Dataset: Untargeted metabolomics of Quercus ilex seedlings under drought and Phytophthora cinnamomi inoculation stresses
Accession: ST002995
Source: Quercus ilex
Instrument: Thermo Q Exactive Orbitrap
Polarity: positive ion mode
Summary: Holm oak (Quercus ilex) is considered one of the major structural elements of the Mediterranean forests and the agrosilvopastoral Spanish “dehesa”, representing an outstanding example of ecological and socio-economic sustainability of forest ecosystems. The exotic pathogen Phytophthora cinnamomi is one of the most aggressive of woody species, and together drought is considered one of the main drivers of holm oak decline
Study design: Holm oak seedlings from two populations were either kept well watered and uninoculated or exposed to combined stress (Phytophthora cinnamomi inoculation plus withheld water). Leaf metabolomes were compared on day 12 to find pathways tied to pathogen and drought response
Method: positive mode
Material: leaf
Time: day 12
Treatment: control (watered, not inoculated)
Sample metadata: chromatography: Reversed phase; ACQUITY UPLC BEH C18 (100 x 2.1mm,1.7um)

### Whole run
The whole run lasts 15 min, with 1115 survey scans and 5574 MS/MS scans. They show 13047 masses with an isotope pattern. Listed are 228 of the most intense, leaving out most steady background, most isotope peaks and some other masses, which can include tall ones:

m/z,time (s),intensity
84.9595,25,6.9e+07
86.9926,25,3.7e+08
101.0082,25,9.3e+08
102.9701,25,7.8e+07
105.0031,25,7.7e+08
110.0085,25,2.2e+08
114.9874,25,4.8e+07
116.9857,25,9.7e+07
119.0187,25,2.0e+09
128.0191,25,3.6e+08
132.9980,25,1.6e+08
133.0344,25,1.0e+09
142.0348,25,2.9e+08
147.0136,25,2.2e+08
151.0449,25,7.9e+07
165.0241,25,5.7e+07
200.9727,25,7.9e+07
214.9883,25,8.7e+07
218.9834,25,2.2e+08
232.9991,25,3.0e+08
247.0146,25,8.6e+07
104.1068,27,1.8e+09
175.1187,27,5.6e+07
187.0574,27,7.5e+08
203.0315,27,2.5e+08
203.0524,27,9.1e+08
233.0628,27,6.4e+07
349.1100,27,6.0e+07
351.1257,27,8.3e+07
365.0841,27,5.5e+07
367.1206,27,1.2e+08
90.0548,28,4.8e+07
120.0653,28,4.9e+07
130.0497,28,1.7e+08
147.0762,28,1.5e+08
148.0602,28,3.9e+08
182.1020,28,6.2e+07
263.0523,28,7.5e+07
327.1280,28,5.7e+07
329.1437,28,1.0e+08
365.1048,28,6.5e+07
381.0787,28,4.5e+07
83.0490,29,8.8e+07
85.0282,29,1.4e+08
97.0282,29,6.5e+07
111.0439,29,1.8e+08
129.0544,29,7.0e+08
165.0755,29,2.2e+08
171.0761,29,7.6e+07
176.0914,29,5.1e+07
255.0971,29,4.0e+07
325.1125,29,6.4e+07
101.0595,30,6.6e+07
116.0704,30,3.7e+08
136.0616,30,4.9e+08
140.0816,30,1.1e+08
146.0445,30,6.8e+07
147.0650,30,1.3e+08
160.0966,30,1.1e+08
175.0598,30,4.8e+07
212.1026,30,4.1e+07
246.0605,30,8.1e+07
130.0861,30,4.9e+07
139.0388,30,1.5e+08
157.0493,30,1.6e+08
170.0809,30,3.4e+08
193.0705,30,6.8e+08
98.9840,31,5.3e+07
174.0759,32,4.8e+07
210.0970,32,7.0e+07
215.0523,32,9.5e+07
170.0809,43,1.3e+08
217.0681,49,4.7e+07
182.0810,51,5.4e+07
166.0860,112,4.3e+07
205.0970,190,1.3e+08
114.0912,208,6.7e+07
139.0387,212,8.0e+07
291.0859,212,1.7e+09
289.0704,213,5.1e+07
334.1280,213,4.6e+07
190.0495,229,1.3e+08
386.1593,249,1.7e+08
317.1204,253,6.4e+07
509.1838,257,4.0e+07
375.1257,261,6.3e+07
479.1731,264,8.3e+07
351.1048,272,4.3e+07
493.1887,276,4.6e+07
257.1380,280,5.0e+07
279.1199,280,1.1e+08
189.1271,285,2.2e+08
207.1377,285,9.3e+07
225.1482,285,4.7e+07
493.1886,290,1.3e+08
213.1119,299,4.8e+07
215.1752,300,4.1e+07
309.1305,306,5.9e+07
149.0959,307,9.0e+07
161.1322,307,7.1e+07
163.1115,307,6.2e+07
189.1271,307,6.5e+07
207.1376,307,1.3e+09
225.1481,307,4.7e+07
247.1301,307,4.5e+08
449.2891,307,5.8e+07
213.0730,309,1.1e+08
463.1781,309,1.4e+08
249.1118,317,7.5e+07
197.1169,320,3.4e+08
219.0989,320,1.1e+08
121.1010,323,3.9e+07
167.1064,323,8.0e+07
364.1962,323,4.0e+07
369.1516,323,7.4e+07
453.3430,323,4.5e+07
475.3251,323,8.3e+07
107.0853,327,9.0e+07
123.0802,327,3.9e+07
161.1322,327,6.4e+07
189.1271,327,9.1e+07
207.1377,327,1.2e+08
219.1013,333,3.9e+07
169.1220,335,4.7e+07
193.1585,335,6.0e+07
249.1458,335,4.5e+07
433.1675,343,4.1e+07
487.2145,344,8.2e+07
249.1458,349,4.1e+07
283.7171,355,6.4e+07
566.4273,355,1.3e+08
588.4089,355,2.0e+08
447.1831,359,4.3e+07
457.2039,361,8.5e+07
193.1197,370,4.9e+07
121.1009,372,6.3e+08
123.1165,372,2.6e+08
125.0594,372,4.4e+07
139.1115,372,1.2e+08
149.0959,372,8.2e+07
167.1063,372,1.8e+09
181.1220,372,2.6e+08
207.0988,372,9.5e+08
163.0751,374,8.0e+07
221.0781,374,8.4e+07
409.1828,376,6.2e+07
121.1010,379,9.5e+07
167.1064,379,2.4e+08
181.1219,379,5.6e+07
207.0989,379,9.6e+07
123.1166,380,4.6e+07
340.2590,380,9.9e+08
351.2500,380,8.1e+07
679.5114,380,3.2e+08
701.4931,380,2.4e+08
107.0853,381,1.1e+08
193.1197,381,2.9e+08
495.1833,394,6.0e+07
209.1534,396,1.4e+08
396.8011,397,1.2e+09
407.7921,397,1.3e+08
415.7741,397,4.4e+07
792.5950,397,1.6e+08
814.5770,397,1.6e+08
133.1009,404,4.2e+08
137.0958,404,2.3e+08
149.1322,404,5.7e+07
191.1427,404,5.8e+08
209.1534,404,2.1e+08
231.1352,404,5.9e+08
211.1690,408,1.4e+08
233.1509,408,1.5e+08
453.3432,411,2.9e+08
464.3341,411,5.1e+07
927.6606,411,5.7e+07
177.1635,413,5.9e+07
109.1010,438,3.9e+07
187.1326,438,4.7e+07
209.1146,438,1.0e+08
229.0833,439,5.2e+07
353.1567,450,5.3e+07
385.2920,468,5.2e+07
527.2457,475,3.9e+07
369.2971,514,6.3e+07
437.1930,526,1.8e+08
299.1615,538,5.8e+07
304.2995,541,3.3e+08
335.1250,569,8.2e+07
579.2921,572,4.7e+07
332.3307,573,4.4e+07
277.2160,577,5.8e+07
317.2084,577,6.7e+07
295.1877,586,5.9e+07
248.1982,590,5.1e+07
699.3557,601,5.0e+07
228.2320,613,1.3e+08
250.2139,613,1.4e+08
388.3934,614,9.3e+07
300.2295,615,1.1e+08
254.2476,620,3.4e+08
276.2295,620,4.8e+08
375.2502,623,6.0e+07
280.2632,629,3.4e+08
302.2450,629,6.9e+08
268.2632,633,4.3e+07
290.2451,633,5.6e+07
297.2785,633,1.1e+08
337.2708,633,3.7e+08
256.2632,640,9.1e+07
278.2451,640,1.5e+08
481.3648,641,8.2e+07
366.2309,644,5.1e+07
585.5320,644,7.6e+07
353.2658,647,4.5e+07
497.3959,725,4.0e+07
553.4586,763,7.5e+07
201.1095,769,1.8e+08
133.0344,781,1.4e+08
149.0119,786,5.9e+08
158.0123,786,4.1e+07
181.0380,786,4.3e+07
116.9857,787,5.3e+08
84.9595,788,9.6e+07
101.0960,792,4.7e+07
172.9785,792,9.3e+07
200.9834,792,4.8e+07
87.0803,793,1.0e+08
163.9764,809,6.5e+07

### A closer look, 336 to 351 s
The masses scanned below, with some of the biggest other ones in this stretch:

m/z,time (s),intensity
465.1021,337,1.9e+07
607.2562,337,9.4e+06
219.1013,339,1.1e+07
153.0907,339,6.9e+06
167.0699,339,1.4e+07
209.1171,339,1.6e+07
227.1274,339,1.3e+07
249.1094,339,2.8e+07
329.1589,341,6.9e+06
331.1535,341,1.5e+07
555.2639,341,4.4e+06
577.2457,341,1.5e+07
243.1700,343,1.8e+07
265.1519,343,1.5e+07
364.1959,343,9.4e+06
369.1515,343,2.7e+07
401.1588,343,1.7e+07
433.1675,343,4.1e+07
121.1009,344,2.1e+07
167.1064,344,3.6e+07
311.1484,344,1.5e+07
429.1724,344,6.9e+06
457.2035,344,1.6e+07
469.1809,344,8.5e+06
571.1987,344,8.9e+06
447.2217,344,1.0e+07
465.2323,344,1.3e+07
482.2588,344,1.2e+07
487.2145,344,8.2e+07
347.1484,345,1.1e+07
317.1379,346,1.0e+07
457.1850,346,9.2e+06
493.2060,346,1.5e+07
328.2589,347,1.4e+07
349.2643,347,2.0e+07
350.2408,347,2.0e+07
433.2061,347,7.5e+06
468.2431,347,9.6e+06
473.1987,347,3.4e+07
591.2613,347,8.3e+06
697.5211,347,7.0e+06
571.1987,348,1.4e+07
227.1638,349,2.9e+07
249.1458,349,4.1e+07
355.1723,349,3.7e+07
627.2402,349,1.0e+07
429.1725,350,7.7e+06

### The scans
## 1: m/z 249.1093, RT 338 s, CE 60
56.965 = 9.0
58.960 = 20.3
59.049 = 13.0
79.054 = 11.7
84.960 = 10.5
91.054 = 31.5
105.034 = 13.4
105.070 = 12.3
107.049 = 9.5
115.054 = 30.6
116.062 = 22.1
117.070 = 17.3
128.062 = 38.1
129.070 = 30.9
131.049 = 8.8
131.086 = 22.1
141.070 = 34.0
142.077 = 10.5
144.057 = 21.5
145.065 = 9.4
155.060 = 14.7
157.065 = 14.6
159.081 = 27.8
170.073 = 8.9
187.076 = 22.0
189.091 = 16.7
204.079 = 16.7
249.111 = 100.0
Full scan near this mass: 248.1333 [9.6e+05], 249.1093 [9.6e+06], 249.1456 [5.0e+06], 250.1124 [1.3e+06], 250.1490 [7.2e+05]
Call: Likely formula C12H18O4 ([M+Na]+, ion C12H18NaO4+). Class: Phenols. Another ion of the same compound would help confirm this.
Peak formulas, by exact mass: 249.111 precursor; 189.091 C12H13O2+; 159.081 C11H11O+; 157.065 C11H9O+; 145.065 C10H9O+; 144.057 C10H8O+•; 142.077 C11H10+•; 141.070 C11H9+; 131.086 C10H11+; 131.049 C9H7O+; 129.070 C10H9+; 128.062 C10H8+•; 117.070 C9H9+; 116.062 C9H8+•; 115.054 C9H7+; 107.049 C7H7O+; 105.070 C8H9+; 105.034 C7H5O+; 91.054 C7H7+; 79.054 C6H7+; 59.049 C3H7O+

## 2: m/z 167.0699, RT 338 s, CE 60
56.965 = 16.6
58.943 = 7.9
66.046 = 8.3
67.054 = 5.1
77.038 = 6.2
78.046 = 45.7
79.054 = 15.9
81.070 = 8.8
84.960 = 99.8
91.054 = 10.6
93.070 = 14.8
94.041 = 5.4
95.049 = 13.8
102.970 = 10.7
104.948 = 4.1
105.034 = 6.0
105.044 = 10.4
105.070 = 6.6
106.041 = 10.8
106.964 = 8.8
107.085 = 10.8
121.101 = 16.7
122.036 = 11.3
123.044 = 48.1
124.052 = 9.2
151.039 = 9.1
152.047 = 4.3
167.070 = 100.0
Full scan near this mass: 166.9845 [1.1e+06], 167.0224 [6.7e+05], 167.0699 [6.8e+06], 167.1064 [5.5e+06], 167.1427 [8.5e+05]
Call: Composition C9H11O3+; not identified further. The spectrum may be mixed.
Peak formulas, by exact mass: 167.070 precursor; 151.039 C8H7O3+ loss of CH4; 123.044 C7H7O2+ loss of C2H4O; 122.036 C7H6O2+•; 106.041 C7H6O+•; 105.070 C8H9+ loss of CH2O3; 105.034 C7H5O+ loss of C2H6O2; 95.049 C6H7O+ loss of C3H4O2; 93.070 C7H9+ loss of C2H2O3; 91.054 C7H7+ loss of C2H4O3; 81.070 C6H9+ loss of C3H2O3; 79.054 C6H7+ loss of C3H4O3; 78.046 C6H6+•; 77.038 C6H5+ loss of C3H6O3; 67.054 C5H7+

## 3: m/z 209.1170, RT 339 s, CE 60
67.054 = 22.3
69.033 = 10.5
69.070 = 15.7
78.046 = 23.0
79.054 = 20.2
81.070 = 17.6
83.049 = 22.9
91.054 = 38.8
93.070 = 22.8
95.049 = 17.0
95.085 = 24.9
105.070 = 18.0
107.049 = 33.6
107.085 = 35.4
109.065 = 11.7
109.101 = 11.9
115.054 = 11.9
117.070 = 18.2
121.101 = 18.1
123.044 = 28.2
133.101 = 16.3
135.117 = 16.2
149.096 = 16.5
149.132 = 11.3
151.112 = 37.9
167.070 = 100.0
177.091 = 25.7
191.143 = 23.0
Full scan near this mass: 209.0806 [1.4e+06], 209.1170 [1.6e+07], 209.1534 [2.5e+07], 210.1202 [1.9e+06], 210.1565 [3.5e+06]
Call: Composition C12H17O3+; not identified further.
Peak formulas, by exact mass: 177.091 C11H13O2+ loss of CH4O; 167.070 C9H11O3+ loss of C3H6; 151.112 C10H15O+ loss of C2H2O2; 149.096 C10H13O+ loss of C2H4O2; 135.117 C10H15+ loss of C2H2O3; 133.101 C10H13+ loss of C2H4O3; 123.044 C7H7O2+ loss of C5H10O; 121.101 C9H13+ loss of C3H4O3; 117.070 C9H9+ loss of C3H8O3; 115.054 C9H7+; 109.101 C8H13+; 109.065 C7H9O+; 107.085 C8H11+; 107.049 C7H7O+; 105.070 C8H9+; 95.085 C7H11+; 95.049 C6H7O+; 93.070 C7H9+; 91.054 C7H7+; 83.049 C5H7O+; 81.070 C6H9+; 79.054 C6H7+; 78.046 C6H6+•; 69.070 C5H9+; 69.033 C4H5O+; 67.054 C5H7+

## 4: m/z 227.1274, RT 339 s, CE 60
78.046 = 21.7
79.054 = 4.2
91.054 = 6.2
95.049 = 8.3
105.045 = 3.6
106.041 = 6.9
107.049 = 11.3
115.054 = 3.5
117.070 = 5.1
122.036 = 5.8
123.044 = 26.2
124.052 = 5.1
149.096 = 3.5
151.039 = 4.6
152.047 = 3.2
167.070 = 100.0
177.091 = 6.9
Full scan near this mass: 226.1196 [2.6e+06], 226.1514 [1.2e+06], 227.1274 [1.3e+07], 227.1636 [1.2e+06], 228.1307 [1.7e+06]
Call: Likely formula C12H18O4 ([M+H]+, ion C12H19O4+).
Peak formulas, by exact mass: 177.091 C11H13O2+; 167.070 C9H11O3+ loss of C3H8O; 123.044 C7H7O2+; 117.070 C9H9+; 107.049 C7H7O+; 95.049 C6H7O+; 91.054 C7H7+; 79.054 C6H7+; 78.046 C6H6+•

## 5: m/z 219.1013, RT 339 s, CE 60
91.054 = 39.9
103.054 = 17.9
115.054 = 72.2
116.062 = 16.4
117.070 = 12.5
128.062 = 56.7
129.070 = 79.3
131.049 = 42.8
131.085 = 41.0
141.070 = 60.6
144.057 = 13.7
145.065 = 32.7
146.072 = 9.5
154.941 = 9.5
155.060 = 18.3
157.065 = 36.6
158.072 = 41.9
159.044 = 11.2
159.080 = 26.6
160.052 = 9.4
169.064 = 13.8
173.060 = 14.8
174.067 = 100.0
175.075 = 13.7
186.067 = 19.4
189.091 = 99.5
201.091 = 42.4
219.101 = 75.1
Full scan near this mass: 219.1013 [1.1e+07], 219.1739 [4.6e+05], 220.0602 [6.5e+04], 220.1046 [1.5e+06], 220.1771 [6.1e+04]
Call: Composition C13H15O3+; not identified further.
Peak formulas, by exact mass: 219.101 precursor; 201.091 C13H13O2+ loss of H2O; 189.091 C12H13O2+ loss of CH2O; 186.067 C12H10O2+•; 175.075 C11H11O2+ loss of C2H4O; 174.067 C11H10O2+•; 173.060 C11H9O2+ loss of C2H6O; 169.064 C12H9O+; 159.080 C11H11O+ loss of C2H4O2; 159.044 C10H7O2+ loss of C3H8O; 158.072 C11H10O+•; 157.065 C11H9O+ loss of C2H6O2; 145.065 C10H9O+ loss of C3H6O2; 144.057 C10H8O+•; 141.070 C11H9+ loss of C2H6O3; 131.085 C10H11+ loss of C3H4O3; 131.049 C9H7O+ loss of C4H8O2; 129.070 C10H9+ loss of C3H6O3; 128.062 C10H8+•; 117.070 C9H9+; 116.062 C9H8+•; 115.054 C9H7+; 103.054 C8H7+; 91.054 C7H7+

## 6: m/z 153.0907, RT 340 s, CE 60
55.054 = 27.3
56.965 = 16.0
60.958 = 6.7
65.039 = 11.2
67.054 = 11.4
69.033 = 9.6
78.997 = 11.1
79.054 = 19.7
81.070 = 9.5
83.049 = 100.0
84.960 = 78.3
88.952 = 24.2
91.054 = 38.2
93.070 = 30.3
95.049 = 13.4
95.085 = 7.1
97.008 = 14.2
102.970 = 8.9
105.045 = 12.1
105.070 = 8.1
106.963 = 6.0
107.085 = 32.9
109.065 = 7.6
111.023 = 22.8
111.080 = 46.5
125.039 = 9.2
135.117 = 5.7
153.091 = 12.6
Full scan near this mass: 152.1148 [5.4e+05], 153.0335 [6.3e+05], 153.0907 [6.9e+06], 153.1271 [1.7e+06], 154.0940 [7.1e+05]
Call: Composition C9H13O2+; not identified further.
Peak formulas, by exact mass: 153.091 precursor; 111.080 C7H11O+ loss of C2H2O; 109.065 C7H9O+ loss of C2H4O; 107.085 C8H11+ loss of CH2O2; 105.070 C8H9+ loss of CH4O2; 95.085 C7H11+ loss of C2H2O2; 95.049 C6H7O+ loss of C3H6O; 93.070 C7H9+ loss of C2H4O2; 91.054 C7H7+ loss of C2H6O2; 83.049 C5H7O+ loss of C4H6O; 81.070 C6H9+ loss of C3H4O2; 79.054 C6H7+ loss of C3H6O2; 69.033 C4H5O+ loss of C5H8O; 67.054 C5H7+ loss of C4H6O2; 65.039 C5H5+ loss of C4H8O2; 55.054 C4H7+ loss of C5H6O2

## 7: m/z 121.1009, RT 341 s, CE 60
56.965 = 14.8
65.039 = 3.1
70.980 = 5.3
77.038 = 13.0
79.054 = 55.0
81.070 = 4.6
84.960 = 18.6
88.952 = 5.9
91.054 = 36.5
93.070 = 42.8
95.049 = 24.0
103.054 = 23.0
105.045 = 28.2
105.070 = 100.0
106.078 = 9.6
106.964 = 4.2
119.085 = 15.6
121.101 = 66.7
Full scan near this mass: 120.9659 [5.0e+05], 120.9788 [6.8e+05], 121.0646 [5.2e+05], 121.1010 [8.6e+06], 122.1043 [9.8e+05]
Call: Composition C9H13+; not identified further.
Peak formulas, by exact mass: 121.101 precursor; 105.070 C8H9+ loss of CH4; 93.070 C7H9+ loss of C2H4; 91.054 C7H7+ loss of C2H6; 81.070 C6H9+ loss of C3H4; 79.054 C6H7+ loss of C3H6; 77.038 C6H5+ loss of C3H8

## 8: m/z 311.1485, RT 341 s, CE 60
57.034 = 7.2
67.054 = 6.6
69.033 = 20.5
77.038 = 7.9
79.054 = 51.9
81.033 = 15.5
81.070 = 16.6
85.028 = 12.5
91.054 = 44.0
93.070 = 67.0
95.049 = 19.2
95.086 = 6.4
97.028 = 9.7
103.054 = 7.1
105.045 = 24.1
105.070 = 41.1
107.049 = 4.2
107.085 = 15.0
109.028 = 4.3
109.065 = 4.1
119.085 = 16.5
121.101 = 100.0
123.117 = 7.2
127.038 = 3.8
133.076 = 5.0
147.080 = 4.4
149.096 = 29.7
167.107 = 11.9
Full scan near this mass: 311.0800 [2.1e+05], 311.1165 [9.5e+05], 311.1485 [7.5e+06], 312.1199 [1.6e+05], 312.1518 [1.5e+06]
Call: Composition C16H23O6+; not identified further.
Peak formulas, by exact mass: 167.107 C10H15O2+; 149.096 C10H13O+; 147.080 C10H11O+; 123.117 C9H15+; 121.101 C9H13+; 119.085 C9H11+; 109.065 C7H9O+; 109.028 C6H5O2+; 107.085 C8H11+; 105.070 C8H9+; 103.054 C8H7+; 97.028 C5H5O2+; 95.086 C7H11+; 95.049 C6H7O+; 93.070 C7H9+; 91.054 C7H7+; 85.028 C4H5O2+; 81.070 C6H9+; 81.033 C5H5O+; 79.054 C6H7+; 77.038 C6H5+; 69.033 C4H5O+; 67.054 C5H7+; 57.034 C3H5O+

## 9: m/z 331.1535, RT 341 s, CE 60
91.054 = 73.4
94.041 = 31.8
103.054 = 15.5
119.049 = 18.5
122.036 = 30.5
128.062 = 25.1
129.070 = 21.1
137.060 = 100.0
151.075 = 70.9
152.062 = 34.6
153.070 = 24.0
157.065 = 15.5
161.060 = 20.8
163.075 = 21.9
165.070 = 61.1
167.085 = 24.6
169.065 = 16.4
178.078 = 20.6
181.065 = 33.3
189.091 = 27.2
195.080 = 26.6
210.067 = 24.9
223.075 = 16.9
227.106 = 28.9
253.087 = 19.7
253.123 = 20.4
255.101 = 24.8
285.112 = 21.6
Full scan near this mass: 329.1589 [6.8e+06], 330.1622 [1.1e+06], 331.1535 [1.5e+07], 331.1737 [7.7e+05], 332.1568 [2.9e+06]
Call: Likely formula C19H22O5 ([M+H]+, ion C19H23O5+).
Peak formulas, by exact mass: 285.112 C17H17O4+ loss of C2H6O; 255.101 C16H15O3+ loss of C3H8O2; 253.123 C17H17O2+ loss of C2H6O3; 253.087 C16H13O3+; 227.106 C15H15O2+; 210.067 C14H10O2+•; 195.080 C14H11O+; 189.091 C12H13O2+; 181.065 C13H9O+; 178.078 C14H10+•; 169.065 C12H9O+; 167.085 C13H11+; 165.070 C13H9+; 163.075 C10H11O2+; 161.060 C10H9O2+; 157.065 C11H9O+; 153.070 C12H9+; 152.062 C12H8+•; 151.075 C9H11O2+; 137.060 C8H9O2+; 129.070 C10H9+; 128.062 C10H8+•; 122.036 C7H6O2+•; 119.049 C8H7O+; 103.054 C8H7+; 94.041 C6H6O+•; 91.054 C7H7+

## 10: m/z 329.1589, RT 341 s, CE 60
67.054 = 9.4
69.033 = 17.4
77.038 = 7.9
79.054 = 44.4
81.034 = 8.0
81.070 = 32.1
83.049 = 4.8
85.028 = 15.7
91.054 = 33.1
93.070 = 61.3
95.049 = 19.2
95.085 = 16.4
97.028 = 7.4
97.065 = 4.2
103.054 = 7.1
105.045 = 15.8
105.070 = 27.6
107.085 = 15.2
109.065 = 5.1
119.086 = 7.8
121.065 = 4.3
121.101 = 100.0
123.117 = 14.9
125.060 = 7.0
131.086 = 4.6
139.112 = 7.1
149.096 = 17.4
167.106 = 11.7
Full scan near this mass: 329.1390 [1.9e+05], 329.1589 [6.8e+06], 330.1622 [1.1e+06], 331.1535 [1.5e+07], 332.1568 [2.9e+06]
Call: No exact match. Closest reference: [(2S,3R,4S,5S,6R)-3,4,5-trihydroxy-6-(hydroxymethyl)oxan-2-yl] (2E,6E)-8-hydroxy-2,6-dimethylocta-2,6-dienoate, CC(=CCO)CCC=C(C)C(=O)OC1OC(CO)C(O)C(O)C1O ([M+H]+ 347.1700), shifted by -18.0106 (-H2O). 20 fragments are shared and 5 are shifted. Ion formula C16H25O7+. Treat the relationship as a lead only.
Peak formulas, by exact mass: 167.106 C10H15O2+; 149.096 C10H13O+; 139.112 C9H15O+; 131.086 C10H11+; 125.060 C7H9O2+; 121.101 C9H13+; 119.086 C9H11+; 107.085 C8H11+; 105.070 C8H9+; 97.065 C6H9O+; 97.028 C5H5O2+; 95.085 C7H11+; 95.049 C6H7O+; 93.070 C7H9+; 91.054 C7H7+; 85.028 C4H5O2+; 81.070 C6H9+; 81.034 C5H5O+; 79.054 C6H7+; 77.038 C6H5+

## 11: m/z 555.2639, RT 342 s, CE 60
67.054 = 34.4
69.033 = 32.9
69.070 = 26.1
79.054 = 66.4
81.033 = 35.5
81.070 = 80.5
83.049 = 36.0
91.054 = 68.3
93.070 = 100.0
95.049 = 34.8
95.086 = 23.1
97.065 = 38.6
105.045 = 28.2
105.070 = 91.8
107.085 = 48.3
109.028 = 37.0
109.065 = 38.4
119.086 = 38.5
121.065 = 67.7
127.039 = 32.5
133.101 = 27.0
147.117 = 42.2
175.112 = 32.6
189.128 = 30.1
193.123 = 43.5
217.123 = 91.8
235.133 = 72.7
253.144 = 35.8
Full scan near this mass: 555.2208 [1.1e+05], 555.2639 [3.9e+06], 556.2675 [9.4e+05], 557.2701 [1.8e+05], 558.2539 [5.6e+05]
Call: C24H43O14+ fits the precursor's mass; [M+H]+ of C24H42O14. Structure not assigned.
Peak formulas, by exact mass: 253.144 C14H21O4+; 235.133 C14H19O3+; 217.123 C14H17O2+; 193.123 C12H17O2+; 189.128 C13H17O+; 175.112 C12H15O+; 147.117 C11H15+; 133.101 C10H13+; 127.039 C6H7O3+; 121.065 C8H9O+; 119.086 C9H11+; 109.065 C7H9O+; 109.028 C6H5O2+; 107.085 C8H11+; 105.070 C8H9+; 97.065 C6H9O+; 95.086 C7H11+; 95.049 C6H7O+; 93.070 C7H9+; 91.054 C7H7+; 83.049 C5H7O+; 81.070 C6H9+; 81.033 C5H5O+; 79.054 C6H7+; 69.070 C5H9+; 69.033 C4H5O+; 67.054 C5H7+

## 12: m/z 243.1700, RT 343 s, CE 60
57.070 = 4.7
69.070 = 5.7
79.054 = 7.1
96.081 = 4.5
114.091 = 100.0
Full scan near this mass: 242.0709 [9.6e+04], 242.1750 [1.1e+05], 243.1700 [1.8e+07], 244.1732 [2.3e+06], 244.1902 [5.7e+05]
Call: Likely formula C12H22N2O3 ([M+H]+, ion C12H23N2O3+).
Peak formulas, by exact mass: 114.091 C6H12NO+; 96.081 C6H10N+; 79.054 C6H7+; 69.070 C5H9+; 57.070 C4H9+

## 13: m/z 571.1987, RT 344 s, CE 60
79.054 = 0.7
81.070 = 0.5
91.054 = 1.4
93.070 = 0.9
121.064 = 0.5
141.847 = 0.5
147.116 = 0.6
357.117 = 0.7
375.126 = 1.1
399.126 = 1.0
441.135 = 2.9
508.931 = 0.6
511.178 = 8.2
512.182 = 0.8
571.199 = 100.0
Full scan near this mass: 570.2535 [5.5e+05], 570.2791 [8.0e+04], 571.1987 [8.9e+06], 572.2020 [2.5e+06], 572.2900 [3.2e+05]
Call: Likely formula C24H36O14 ([M+Na]+, ion C24H36NaO14+).
Peak formulas, by exact mass: 571.199 precursor; 511.178 C22H32NaO12+ loss of C2H4O2; 441.135 C18H26NaO11+; 399.126 C16H24NaO10+; 375.126 C14H24NaO10+; 357.117 C16H21O9+; 147.116 C11H15+; 121.064 C8H9O+; 93.070 C7H9+; 91.054 C7H7+; 81.070 C6H9+; 79.054 C6H7+

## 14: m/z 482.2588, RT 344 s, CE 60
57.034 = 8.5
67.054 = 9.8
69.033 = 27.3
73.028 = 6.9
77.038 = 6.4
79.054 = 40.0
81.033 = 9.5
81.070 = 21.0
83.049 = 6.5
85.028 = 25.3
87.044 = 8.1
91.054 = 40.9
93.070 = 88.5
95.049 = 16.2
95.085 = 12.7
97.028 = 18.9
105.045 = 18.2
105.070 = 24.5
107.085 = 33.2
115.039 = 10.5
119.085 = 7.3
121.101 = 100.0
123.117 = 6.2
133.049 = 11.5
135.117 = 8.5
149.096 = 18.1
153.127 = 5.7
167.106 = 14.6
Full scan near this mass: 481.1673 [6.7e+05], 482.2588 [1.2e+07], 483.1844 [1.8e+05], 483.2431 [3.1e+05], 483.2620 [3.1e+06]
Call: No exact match. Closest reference: a known compound, CC1(C)C2CC=C(COC3OC(COC4OCC(O)(CO)C4O)C(O)C(O)C3O)C1C2 ([M+NH4]+ 464.2490), shifted by +18.0106 (+H2O). (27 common, 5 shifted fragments) Ion formula C21H40NO11+. Treat the relationship as a lead only.
Peak formulas, by exact mass: 153.127 C10H17O+; 149.096 C10H13O+; 135.117 C10H15+; 133.049 C5H9O4+; 119.085 C9H11+; 115.039 C5H7O3+; 107.085 C8H11+; 105.070 C8H9+; 97.028 C5H5O2+; 95.085 C7H11+; 95.049 C6H7O+; 93.070 C7H9+; 91.054 C7H7+; 87.044 C4H7O2+; 85.028 C4H5O2+; 81.070 C6H9+; 81.033 C5H5O+; 79.054 C6H7+; 77.038 C6H5+; 73.028 C3H5O2+; 69.033 C4H5O+; 67.054 C5H7+; 57.034 C3H5O+

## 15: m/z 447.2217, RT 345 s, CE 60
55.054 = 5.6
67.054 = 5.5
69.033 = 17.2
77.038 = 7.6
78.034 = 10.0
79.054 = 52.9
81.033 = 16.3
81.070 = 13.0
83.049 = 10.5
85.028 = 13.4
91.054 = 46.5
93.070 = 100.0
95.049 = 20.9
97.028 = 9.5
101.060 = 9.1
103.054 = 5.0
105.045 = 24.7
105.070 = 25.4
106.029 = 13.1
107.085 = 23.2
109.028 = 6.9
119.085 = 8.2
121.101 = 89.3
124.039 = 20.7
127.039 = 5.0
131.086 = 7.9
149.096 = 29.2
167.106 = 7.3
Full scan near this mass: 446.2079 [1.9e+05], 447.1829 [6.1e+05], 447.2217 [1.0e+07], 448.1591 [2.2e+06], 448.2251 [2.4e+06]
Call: Elutes with scan 14, and the two masses fit one molecule, C21H36O11, as [M+NH4]+ there and [M+H-H2O]+ here. So this ion is probably C21H35O10+.
Peak formulas, by exact mass: 167.106 C10H15O2+; 149.096 C10H13O+; 131.086 C10H11+; 127.039 C6H7O3+; 121.101 C9H13+; 119.085 C9H11+; 109.028 C6H5O2+; 107.085 C8H11+; 105.070 C8H9+; 103.054 C8H7+; 101.060 C5H9O2+; 97.028 C5H5O2+; 95.049 C6H7O+; 93.070 C7H9+; 91.054 C7H7+; 85.028 C4H5O2+; 83.049 C5H7O+; 81.070 C6H9+; 81.033 C5H5O+; 79.054 C6H7+; 77.038 C6H5+; 69.033 C4H5O+; 67.054 C5H7+; 55.054 C4H7+

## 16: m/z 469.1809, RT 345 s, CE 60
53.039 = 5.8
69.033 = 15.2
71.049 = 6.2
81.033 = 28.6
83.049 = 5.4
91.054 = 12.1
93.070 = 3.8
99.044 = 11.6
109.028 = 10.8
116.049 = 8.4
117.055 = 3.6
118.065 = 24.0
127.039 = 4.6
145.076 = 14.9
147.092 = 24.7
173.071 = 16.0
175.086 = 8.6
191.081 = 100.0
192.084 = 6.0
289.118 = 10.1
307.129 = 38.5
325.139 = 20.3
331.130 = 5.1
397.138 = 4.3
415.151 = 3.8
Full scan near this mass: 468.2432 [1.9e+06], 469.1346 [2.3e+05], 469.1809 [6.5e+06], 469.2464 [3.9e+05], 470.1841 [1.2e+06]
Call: Best ion formula, uncertain: C21H29N2O10+. A better scan would help confirm this.
Peak formulas, by exact mass: 397.138 C21H21N2O6+; 325.139 C15H21N2O6+; 307.129 C15H19N2O5+; 289.118 C15H17N2O4+; 191.081 C10H11N2O2+; 175.086 C10H11N2O+; 173.071 C10H9N2O+; 147.092 C9H11N2+; 145.076 C9H9N2+; 127.039 C6H7O3+; 118.065 C8H8N+; 116.049 C8H6N+; 109.028 C6H5O2+; 99.044 C5H7O2+; 91.054 C7H7+; 83.049 C5H7O+; 81.033 C5H5O+; 71.049 C4H7O+; 69.033 C4H5O+; 53.039 C4H5+

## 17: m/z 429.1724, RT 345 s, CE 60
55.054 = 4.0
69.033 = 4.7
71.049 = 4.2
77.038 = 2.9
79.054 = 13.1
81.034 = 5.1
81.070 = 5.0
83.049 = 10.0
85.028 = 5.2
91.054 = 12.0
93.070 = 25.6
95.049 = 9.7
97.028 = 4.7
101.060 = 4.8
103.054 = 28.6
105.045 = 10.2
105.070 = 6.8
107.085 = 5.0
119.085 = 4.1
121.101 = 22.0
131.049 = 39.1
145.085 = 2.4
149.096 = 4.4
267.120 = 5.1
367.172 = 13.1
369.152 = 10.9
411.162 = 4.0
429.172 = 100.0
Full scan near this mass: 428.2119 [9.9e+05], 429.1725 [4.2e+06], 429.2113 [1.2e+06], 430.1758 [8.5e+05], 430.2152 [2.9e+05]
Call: Candidate ion formulas, none certain: C16H25N6O8+, score 0.67. The first would be C16H24N6O8 as [M+H]+. Assuming C16H25N6O8+: assigned ions: 411.162 C16H23N6O7+, 369.152 C14H21N6O6+, 367.172 C15H23N6O5+, 267.120 C10H15N6O3+, 149.096 C10H13O+, 145.085 C7H13O3+, 131.049 C9H7O+, 121.101 C9H13+, 119.085 C9H11+, 107.085 C8H11+, 105.070 C8H9+, 105.045 C6H5N2+, 103.054 C8H7+, 101.060 C5H9O2+, 97.028 C5H5O2+, 95.049 C6H7O+, 93.070 C7H9+, 91.054 C7H7+, 85.028 C4H5O2+, 83.049 C5H7O+, 81.070 C6H9+, 81.034 C5H5O+, 79.054 C6H7+, 77.038 C6H5+, 71.049 C4H7O+, 69.033 C4H5O+, 55.054 C4H7+. Neutral losses: H2O to 411.162, C2H4O2 to 369.152, C6H10O5 to 267.120.

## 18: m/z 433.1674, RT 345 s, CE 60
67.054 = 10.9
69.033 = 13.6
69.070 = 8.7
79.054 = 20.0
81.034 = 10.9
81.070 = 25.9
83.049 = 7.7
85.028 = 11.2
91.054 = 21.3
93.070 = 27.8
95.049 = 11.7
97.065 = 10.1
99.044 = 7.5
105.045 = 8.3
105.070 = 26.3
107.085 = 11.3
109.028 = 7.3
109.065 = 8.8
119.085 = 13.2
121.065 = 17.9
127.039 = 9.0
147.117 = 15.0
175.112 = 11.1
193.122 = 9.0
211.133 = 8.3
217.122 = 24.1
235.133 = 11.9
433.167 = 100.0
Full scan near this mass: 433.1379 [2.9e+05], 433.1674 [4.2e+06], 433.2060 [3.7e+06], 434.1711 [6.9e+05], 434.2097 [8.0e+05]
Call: Best ion formula, uncertain: C17H30NaO11+.
Peak formulas, by exact mass: 433.167 precursor; 235.133 C14H19O3+; 217.122 C14H17O2+; 211.133 C12H19O3+; 193.122 C12H17O2+; 175.112 C12H15O+; 147.117 C11H15+; 127.039 C6H7O3+; 121.065 C8H9O+; 119.085 C9H11+; 109.065 C7H9O+; 109.028 C6H5O2+; 107.085 C8H11+; 105.070 C8H9+; 99.044 C5H7O2+; 97.065 C6H9O+; 95.049 C6H7O+; 93.070 C7H9+; 91.054 C7H7+; 85.028 C4H5O2+; 83.049 C5H7O+; 81.070 C6H9+; 81.034 C5H5O+; 79.054 C6H7+; 69.070 C5H9+; 69.033 C4H5O+; 67.054 C5H7+

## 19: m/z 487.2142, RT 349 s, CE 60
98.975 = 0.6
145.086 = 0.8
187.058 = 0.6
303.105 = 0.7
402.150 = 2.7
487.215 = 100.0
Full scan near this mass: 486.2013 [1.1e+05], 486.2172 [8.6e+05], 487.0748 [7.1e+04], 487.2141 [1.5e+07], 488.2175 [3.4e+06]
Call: Comes out with scan 14, and together they fit one molecule, C21H36O11, as [M+NH4]+ there and [M+Na]+ here. So this ion is probably C21H36NaO11+.
Peak formulas, by exact mass: 487.215 precursor; 303.105 C11H20NaO8+; 187.058 C6H12NaO5+; 145.086 C7H13O3+

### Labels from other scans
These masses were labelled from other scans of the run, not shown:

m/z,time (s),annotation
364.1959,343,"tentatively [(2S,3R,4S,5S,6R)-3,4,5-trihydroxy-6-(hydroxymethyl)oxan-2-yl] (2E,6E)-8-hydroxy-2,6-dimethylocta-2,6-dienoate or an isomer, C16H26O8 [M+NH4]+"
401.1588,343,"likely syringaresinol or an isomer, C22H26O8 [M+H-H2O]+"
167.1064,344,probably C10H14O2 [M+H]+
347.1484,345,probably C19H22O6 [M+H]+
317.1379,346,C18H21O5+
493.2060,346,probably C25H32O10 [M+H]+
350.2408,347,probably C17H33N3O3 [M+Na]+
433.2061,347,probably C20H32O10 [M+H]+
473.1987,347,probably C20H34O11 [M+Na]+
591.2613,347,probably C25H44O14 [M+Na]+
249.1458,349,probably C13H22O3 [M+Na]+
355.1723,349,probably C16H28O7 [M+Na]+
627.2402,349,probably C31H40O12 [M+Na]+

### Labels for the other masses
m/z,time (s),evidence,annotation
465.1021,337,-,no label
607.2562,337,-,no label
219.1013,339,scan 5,C13H15O3+
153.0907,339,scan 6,C9H13O2+
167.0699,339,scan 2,C9H11O3+ (the spectrum may be mixed)
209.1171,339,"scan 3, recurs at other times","C12H17O3+ (perhaps background, or a peak's tail)"
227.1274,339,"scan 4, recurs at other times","probably C12H18O4 [M+H]+ (perhaps background, or a peak's tail)"
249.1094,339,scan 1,probably C12H18O4 [M+Na]+
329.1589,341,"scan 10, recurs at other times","C16H25O7+ (perhaps background, or a peak's tail)"
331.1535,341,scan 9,probably C19H22O5 [M+H]+
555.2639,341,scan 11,probably C24H42O14 [M+H]+
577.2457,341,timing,probably [M+Na]+ of the molecule that gives 555.2639 (C24H42O14)
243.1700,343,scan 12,probably C12H22N2O3 [M+H]+
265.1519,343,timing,probably [M+Na]+ of the molecule that gives 243.1700 (C12H22N2O3)
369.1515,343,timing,probably [M+Na]+ of the molecule that gives 364.1959 (C16H26O8)
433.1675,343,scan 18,tentatively C17H30NaO11+
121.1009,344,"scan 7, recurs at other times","C9H13+ (perhaps background, or a peak's tail)"
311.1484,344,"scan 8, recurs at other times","C16H23O6+ (perhaps background, or a peak's tail)"
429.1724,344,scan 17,no label
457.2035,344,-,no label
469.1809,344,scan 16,tentatively C21H29N2O10+
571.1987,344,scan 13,probably C24H36O14 [M+Na]+
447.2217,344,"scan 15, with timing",probably [M+H-H2O]+ of the molecule that gives 482.2588 (C21H36O11)
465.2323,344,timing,probably [M+H]+ of the molecule that gives 482.2588 (C21H36O11)
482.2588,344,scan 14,"C21H40NO11+, which with 465.2323, 487.2145 and 447.2217 fits [M+NH4]+ of C21H36O11"
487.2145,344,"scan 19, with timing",probably [M+Na]+ of the molecule that gives 482.2588 (C21H36O11)
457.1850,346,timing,probably [M+H-2H2O]+ of the molecule that gives 493.2060 (C25H32O10)
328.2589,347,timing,probably [M+H]+ of the molecule that gives 350.2408 (C17H33N3O3)
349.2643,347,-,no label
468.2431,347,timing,probably [M+NH4]+ of the molecule that gives 473.1987 (C20H34O11)
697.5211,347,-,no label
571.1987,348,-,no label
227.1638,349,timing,probably [M+H]+ of the molecule that gives 249.1458 (C13H22O3)
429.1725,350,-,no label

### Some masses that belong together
- At 341 s, 2 masses probably come from one molecule, C24H42O14: 555.2639 [M+H]+ and 577.2457 [M+Na]+.
- At 343 s, 2 masses probably come from one molecule, tentatively [(2S,3R,4S,5S,6R)-3,4,5-trihydroxy-6-(hydroxymethyl)oxan-2-yl] (2E,6E)-8-hydroxy-2,6-dimethylocta-2,6-dienoate or an isomer (C16H26O8): 364.1959 [M+NH4]+ and 369.1515 [M+Na]+.
- At 343 s, 2 masses probably come from one molecule, C12H22N2O3: 243.1700 [M+H]+ and 265.1519 [M+Na]+.
- At 344 s, 4 masses probably come from one molecule, C21H36O11: 482.2588 [M+NH4]+, 465.2323 [M+H]+, 487.2145 [M+Na]+ and 447.2217 [M+H-H2O]+.
- At 346 s, 2 masses probably come from one molecule, C25H32O10: 493.2060 [M+H]+ and 457.1850 [M+H-2H2O]+.
- At 347 s, 2 masses probably come from one molecule, C20H34O11: 473.1987 [M+Na]+ and 468.2431 [M+NH4]+.
- At 347 s, 2 masses probably come from one molecule, C17H33N3O3: 350.2408 [M+Na]+ and 328.2589 [M+H]+.
- At 349 s, 2 masses probably come from one molecule, C13H22O3: 249.1458 [M+Na]+ and 227.1638 [M+H]+.